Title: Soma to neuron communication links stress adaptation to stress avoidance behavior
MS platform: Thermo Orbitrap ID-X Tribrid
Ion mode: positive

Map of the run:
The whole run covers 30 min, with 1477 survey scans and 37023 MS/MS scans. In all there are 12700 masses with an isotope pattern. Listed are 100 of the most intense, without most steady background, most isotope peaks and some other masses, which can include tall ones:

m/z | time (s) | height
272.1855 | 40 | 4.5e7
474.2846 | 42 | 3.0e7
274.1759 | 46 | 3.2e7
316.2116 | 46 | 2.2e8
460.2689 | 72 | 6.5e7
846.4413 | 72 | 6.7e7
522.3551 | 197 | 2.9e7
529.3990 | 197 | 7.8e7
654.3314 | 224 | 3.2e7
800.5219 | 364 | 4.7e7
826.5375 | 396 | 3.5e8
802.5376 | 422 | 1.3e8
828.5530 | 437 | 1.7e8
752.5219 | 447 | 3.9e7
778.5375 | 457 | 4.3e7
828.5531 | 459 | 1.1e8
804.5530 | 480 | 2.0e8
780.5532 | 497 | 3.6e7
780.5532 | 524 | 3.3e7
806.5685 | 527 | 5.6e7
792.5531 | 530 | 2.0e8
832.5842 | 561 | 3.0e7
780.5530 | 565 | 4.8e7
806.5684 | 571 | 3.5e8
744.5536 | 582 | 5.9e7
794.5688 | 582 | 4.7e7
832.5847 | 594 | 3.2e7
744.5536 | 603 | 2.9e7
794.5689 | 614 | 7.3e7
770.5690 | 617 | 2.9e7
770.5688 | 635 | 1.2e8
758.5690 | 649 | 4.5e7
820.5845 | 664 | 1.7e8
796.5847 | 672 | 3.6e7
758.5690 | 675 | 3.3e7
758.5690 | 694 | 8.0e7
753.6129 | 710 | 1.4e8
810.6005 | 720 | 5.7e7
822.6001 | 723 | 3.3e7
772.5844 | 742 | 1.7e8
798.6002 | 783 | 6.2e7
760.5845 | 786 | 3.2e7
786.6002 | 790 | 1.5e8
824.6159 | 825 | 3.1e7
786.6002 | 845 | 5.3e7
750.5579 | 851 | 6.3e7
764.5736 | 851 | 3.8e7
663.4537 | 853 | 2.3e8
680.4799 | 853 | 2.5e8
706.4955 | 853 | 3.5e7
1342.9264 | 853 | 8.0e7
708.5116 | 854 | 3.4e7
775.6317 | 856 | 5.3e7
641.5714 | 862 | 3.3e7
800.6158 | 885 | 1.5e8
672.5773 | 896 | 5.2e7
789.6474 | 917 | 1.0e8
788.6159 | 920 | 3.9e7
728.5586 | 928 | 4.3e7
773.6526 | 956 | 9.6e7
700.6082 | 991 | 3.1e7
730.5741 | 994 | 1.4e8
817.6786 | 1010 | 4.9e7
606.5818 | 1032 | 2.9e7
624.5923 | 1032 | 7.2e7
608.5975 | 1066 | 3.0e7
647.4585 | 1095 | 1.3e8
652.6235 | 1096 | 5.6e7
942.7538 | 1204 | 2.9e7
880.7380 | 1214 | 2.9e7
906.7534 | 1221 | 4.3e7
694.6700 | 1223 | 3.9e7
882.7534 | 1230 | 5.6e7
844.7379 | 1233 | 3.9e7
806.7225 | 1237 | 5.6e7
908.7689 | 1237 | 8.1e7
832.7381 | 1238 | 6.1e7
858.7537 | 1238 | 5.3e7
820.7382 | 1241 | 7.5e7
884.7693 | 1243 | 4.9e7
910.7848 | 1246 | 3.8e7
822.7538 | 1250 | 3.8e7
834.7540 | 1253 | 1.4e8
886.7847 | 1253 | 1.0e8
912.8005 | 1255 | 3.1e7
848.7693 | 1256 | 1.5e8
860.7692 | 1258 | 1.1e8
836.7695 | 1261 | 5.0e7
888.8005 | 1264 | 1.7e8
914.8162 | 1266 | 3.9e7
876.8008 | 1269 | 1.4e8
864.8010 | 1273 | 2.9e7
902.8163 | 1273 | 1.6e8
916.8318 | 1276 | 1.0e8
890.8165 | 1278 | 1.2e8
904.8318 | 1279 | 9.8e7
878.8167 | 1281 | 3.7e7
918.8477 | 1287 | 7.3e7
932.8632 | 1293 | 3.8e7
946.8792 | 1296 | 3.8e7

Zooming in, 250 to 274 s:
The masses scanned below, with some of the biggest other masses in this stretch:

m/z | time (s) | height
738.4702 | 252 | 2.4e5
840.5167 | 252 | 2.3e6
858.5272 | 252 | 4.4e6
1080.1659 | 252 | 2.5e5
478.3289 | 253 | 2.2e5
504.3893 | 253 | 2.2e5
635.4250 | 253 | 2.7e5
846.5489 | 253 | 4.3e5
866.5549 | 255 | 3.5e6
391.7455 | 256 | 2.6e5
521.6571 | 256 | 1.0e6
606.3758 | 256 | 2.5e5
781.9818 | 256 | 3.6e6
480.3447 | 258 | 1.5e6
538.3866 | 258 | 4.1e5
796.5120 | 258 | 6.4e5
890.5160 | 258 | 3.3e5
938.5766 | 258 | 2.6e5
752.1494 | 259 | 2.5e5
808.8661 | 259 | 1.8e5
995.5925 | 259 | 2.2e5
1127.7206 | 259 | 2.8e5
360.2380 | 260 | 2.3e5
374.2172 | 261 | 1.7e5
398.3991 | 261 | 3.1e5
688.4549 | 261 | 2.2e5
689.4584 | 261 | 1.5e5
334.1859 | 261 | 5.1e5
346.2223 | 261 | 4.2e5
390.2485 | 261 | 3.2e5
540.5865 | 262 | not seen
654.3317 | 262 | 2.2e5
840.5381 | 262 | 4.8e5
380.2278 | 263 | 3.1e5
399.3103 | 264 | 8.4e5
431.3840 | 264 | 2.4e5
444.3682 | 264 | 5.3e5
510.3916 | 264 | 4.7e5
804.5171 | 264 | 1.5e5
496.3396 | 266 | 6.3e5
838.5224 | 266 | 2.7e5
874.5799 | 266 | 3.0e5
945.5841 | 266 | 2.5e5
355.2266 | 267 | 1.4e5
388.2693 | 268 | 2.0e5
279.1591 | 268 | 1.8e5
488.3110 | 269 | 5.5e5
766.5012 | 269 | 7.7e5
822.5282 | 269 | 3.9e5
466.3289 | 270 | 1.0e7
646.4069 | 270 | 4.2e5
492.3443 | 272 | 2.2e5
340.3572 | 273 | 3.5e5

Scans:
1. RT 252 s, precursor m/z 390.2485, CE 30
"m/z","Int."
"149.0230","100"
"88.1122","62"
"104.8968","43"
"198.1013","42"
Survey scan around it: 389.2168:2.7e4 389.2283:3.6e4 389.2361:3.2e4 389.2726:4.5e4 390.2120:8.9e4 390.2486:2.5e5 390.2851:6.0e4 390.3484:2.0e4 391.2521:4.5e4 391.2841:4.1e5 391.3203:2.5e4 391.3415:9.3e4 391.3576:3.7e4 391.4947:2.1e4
Best ion formula, uncertain: C19H36NO7+. A better scan would help confirm this. Confidence 0.77.
Annotated peaks:
- 88.1122 C5H14N+
- 149.0230 C8H5O3+

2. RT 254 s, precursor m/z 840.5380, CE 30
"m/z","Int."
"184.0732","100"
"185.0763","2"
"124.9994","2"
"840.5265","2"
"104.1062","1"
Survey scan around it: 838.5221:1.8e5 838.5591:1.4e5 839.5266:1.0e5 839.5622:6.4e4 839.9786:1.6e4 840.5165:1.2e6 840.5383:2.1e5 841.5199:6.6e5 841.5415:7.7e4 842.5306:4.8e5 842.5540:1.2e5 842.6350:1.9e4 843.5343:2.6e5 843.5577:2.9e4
Best ion formula, uncertain: C45H79NO11P+. Another ion of the same compound would help confirm this. Confidence 0.50. The spectrum may be mixed.
Annotated peaks:
- 184.0732 C5H15NO4P+

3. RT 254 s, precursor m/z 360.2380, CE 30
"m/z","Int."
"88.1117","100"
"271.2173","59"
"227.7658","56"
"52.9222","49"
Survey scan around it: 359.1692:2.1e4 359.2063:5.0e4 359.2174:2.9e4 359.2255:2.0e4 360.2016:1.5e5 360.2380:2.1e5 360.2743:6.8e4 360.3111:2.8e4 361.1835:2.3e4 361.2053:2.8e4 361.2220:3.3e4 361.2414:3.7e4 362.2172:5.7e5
Best ion formula, uncertain: C18H34NO6+. A better scan would help confirm this. Much of the strong signal is not assigned to this ion. The spectrum may be mixed.

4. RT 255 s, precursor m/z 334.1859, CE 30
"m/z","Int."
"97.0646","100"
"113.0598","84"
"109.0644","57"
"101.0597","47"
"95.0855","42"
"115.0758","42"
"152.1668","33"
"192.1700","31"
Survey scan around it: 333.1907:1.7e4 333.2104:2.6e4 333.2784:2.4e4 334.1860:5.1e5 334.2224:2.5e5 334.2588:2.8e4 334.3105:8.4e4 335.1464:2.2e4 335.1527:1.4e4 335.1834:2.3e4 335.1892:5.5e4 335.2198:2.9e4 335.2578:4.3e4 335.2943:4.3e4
Composition C15H28NO7+; not identified further. Confidence 0.97.
Annotated peaks:
- 95.0855 C7H11+
- 97.0646 C6H9O+
- 101.0597 C5H9O2+
- 109.0644 C7H9O+
- 113.0598 C6H9O2+
- 115.0758 C6H11O2+

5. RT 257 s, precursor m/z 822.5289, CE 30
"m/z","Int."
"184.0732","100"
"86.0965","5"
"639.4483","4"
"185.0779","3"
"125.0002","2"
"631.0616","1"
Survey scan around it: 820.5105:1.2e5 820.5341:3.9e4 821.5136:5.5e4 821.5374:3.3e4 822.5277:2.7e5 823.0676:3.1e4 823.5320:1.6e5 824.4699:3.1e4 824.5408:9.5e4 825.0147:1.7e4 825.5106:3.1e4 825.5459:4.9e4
Best ion formula, uncertain: C45H77NO10P+.
Annotated peaks:
- 86.0965 C5H12N+
- 184.0732 C5H15NO4P+

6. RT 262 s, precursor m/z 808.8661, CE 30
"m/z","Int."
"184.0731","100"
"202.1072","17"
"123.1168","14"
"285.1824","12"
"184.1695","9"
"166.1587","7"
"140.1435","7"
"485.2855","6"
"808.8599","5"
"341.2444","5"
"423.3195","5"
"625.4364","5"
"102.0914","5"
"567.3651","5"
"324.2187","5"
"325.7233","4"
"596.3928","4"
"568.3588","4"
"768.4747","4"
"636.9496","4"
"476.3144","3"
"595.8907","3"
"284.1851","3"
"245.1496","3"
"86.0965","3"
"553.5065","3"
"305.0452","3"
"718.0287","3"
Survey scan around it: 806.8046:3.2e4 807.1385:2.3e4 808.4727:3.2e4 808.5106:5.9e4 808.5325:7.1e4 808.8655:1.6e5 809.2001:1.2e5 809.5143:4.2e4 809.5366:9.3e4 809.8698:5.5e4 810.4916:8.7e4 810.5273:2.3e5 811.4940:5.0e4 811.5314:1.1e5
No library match. No confident formula. Small ions: 166.1587 C11H20N+, 140.1435 C9H18N+, 123.1168 C9H15+. The spectrum may be mixed.

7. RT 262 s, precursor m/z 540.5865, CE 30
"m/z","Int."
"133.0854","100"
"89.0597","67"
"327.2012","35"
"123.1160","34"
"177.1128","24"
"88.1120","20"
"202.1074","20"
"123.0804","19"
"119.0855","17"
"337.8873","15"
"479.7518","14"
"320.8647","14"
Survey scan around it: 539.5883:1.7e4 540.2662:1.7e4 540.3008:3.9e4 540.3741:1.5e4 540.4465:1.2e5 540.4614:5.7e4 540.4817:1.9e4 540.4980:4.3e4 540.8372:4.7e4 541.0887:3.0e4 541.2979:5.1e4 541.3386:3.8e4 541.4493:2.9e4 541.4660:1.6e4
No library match. No confident formula. Small ions: 133.0854 C6H13O3+, 123.0804 C8H11O+, 119.0855 C9H11+, 89.0597 C4H9O2+, 88.1120 C5H14N+. Possible markers: 133.0854 (polyethylene glycol unit), 89.0597 (polyethylene glycol unit).

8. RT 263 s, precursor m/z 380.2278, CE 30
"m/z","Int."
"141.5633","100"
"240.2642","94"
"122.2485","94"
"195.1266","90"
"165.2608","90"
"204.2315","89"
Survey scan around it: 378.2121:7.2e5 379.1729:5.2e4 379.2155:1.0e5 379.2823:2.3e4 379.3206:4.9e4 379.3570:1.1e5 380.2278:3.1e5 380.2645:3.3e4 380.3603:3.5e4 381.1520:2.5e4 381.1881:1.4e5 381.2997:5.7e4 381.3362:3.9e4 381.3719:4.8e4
Best ion formula, uncertain: C17H34NO8+. Another ion of the same compound would help confirm this. Much of the strong signal is not assigned to this ion.

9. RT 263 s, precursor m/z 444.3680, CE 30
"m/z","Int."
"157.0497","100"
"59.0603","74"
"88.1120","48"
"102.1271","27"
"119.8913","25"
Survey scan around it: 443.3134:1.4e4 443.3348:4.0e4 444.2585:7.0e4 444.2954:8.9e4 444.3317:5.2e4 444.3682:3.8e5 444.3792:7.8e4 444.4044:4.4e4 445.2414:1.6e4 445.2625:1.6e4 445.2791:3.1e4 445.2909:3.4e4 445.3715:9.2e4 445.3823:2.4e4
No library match. No confident formula. Small ions: 157.0497 C7H9O4+, 102.1271 C6H16N+, 88.1120 C5H14N+, 59.0603 C2H7N2+.

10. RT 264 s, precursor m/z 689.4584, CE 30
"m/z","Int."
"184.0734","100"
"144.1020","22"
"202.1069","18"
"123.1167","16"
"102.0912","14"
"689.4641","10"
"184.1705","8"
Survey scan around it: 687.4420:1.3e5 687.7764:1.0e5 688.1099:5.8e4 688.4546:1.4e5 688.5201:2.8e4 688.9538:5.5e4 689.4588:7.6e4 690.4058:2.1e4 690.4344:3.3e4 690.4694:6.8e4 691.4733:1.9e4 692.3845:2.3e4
Best ion formula, uncertain: C36H67NO9P+. What was isolated is the M+1 isotope of that ion. Confidence 0.78.

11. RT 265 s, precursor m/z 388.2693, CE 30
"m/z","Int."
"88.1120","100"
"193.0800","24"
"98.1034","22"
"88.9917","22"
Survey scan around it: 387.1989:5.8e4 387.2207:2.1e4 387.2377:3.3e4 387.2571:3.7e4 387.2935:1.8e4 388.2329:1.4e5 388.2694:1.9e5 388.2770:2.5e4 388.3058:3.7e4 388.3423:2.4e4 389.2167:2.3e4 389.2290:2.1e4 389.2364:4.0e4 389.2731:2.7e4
Best ion formula, uncertain: C20H38NO6+. A better scan would help confirm this. Confidence 0.89. The spectrum may be mixed.
Annotated peaks:
- 88.1120 C5H14N+

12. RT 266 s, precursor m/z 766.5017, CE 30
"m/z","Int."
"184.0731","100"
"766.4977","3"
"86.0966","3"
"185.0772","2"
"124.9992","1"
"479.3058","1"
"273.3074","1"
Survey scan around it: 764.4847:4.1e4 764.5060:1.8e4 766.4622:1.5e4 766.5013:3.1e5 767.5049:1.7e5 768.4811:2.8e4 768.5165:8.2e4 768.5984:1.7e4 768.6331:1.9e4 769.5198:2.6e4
Tentatively the lipid PC 34:6;O (C42H72NO9P, [M+H]+). Confidence 0.66.
Annotated peaks:
- 184.0731 C5H15NO4P+
- 766.4977 precursor

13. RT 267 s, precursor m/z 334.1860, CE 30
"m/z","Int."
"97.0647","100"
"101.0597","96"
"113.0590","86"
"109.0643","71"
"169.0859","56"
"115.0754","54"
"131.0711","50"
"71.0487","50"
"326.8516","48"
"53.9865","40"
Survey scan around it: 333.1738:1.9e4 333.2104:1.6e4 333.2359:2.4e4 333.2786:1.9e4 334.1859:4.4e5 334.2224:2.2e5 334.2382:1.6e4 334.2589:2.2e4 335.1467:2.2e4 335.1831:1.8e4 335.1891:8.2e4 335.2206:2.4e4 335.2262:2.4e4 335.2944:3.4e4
Likely formula C15H24O7 ([M+NH4]+, ion C15H28NO7+). Confidence 0.77.
Annotated peaks:
- 71.0487 C4H7O+
- 97.0647 C6H9O+
- 101.0597 C5H9O2+
- 109.0643 C7H9O+
- 113.0590 C6H9O2+
- 115.0754 C6H11O2+
- 169.0859 C9H13O3+

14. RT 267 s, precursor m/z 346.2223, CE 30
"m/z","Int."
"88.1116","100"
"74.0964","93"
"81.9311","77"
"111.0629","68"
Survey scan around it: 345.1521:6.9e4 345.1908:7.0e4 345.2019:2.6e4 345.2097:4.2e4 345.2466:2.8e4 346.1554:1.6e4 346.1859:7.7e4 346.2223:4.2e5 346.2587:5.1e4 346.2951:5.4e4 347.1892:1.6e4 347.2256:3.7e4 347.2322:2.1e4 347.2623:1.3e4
Composition C17H32NO6+; not identified further. A better scan would help confirm this. Confidence 0.90.
Annotated peaks:
- 74.0964 C4H12N+
- 88.1116 C5H14N+

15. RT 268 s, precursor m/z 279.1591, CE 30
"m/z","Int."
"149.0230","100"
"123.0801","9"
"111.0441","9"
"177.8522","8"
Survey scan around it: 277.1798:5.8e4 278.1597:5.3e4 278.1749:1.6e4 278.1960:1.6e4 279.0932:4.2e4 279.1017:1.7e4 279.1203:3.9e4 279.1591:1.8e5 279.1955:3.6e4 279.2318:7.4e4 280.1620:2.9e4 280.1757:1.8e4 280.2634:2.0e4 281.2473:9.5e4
Likely formula C16H22O4 ([M+H]+, ion C16H23O4+). Confidence 0.83. Class: Benzene and substituted derivatives. The spectrum may be mixed.
Annotated peaks:
- 111.0441 C6H7O2+
- 123.0801 C8H11O+
- 149.0230 C8H5O3+
Possible structures for C16H22O4 [M+H]+ (probability):
- Dibutyl phthalate, CCCCOC(=O)c1ccccc1C(=O)OCCCC 0.26
- something else 0.74

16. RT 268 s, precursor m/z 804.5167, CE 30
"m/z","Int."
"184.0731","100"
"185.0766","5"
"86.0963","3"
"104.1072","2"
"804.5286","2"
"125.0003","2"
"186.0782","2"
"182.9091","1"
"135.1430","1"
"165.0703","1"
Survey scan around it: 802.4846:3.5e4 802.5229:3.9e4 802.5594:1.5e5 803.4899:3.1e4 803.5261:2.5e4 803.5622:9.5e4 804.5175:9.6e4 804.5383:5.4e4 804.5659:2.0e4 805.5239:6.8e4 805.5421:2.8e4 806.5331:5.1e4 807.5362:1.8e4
Best ion formula, uncertain: C45H75NO9P+. Another ion of the same compound would help confirm this. Confidence 0.68.
Annotated peaks:
- 184.0731 C5H15NO4P+

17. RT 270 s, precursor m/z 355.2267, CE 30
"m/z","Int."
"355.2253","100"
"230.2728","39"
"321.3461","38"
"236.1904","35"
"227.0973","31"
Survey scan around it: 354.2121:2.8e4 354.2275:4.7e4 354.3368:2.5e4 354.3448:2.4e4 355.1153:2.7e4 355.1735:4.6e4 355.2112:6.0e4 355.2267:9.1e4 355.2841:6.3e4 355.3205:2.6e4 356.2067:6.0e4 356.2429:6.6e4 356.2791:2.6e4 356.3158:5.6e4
Best ion formula, uncertain: C23H31O3+. A better scan would help confirm this. Much of the strong signal is not assigned to this ion. The spectrum may be mixed.

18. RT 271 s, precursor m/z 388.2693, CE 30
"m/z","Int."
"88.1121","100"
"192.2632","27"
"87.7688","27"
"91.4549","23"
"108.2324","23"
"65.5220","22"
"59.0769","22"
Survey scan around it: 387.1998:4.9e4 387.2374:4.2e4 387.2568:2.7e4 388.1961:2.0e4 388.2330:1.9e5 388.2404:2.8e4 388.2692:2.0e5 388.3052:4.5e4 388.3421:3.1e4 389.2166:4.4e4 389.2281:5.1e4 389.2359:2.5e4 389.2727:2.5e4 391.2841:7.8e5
Best ion formula, uncertain: C20H38NO6+. A better scan would help confirm this. Much of the strong signal is not assigned to this ion. The spectrum may be mixed.

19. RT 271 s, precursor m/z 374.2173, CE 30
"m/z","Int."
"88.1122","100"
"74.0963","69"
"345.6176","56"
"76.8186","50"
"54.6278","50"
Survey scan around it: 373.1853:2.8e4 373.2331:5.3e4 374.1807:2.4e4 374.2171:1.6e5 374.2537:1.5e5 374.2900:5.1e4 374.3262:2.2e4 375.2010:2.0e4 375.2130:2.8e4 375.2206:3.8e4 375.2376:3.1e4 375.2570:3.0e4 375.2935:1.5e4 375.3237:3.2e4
Best ion formula, uncertain: C18H32NO7+. A better scan would help confirm this. Confidence 0.83. The spectrum may be mixed.
Annotated peaks:
- 74.0963 C4H12N+
- 88.1122 C5H14N+

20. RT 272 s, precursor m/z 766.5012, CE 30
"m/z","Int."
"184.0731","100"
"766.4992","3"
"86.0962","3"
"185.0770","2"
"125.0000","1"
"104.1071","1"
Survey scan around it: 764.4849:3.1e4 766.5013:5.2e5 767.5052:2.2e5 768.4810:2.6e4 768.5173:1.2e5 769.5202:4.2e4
Probably PC 34:6;O, C42H72NO9P, as [M+H]+. Confidence 0.82.
Annotated peaks:
- 184.0731 C5H15NO4P+
- 766.4992 precursor

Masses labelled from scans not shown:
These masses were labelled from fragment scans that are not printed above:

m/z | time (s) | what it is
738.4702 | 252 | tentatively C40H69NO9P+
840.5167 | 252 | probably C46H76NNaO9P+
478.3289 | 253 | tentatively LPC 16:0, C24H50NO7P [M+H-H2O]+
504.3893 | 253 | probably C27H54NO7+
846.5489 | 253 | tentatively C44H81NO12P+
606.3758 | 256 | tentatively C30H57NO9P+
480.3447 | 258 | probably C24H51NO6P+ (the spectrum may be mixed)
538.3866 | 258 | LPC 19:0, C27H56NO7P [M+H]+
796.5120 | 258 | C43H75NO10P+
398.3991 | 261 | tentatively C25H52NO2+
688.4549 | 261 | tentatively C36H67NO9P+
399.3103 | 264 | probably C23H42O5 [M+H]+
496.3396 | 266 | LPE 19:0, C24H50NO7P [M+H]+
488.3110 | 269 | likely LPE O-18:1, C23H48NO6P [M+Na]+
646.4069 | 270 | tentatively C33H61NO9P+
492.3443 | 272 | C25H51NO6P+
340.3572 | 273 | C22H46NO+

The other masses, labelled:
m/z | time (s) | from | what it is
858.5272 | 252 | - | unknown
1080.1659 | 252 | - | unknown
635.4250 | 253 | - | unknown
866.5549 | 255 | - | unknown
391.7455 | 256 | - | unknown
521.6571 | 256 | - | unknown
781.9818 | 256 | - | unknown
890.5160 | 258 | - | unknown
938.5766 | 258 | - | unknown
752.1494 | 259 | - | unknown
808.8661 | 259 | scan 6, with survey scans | probably an isotope peak of 808.5316
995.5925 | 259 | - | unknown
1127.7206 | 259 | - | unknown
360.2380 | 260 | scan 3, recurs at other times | tentatively C18H34NO6+ (the spectrum may be mixed) (perhaps background, or a peak's tail)
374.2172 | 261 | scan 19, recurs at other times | tentatively C18H32NO7+ (the spectrum may be mixed) (perhaps background, or a peak's tail)
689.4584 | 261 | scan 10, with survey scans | probably an isotope peak of 688.4549
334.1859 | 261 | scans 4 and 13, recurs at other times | probably C15H24O7 [M+NH4]+ (perhaps background, or a peak's tail)
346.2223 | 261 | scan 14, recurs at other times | probably C17H32NO6+ (perhaps background, or a peak's tail)
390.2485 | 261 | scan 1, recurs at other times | tentatively C19H36NO7+ (perhaps background, or a peak's tail)
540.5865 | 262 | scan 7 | unknown
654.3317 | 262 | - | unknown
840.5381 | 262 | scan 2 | tentatively C45H79NO11P+ (the spectrum may be mixed)
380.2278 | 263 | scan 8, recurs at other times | tentatively C17H34NO8+ (the spectrum may be mixed) (perhaps background, or a peak's tail)
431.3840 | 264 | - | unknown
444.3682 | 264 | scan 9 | unknown
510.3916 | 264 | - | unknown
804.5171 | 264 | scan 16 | tentatively C45H75NO9P+
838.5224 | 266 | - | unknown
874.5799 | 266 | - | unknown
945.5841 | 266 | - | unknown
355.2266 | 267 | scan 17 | tentatively C23H31O3+ (the spectrum may be mixed)
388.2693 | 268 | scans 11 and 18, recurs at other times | tentatively C20H38NO6+ (the spectrum may be mixed) (perhaps background, or a peak's tail)
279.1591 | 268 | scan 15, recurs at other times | probably C16H22O4 [M+H]+ (the spectrum may be mixed) (perhaps background, or a peak's tail)
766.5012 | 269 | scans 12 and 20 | likely PC 34:6;O, C42H72NO9P [M+H]+
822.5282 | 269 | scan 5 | tentatively C45H77NO10P+
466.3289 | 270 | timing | probably [M+H]+ of the molecule that gives 488.3110 (likely LPE O-18:1)

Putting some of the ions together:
- At 269 s, 2 masses probably come from one molecule, likely LPE O-18:1 (C23H48NO6P): 488.3110 [M+Na]+ and 466.3289 [M+H]+.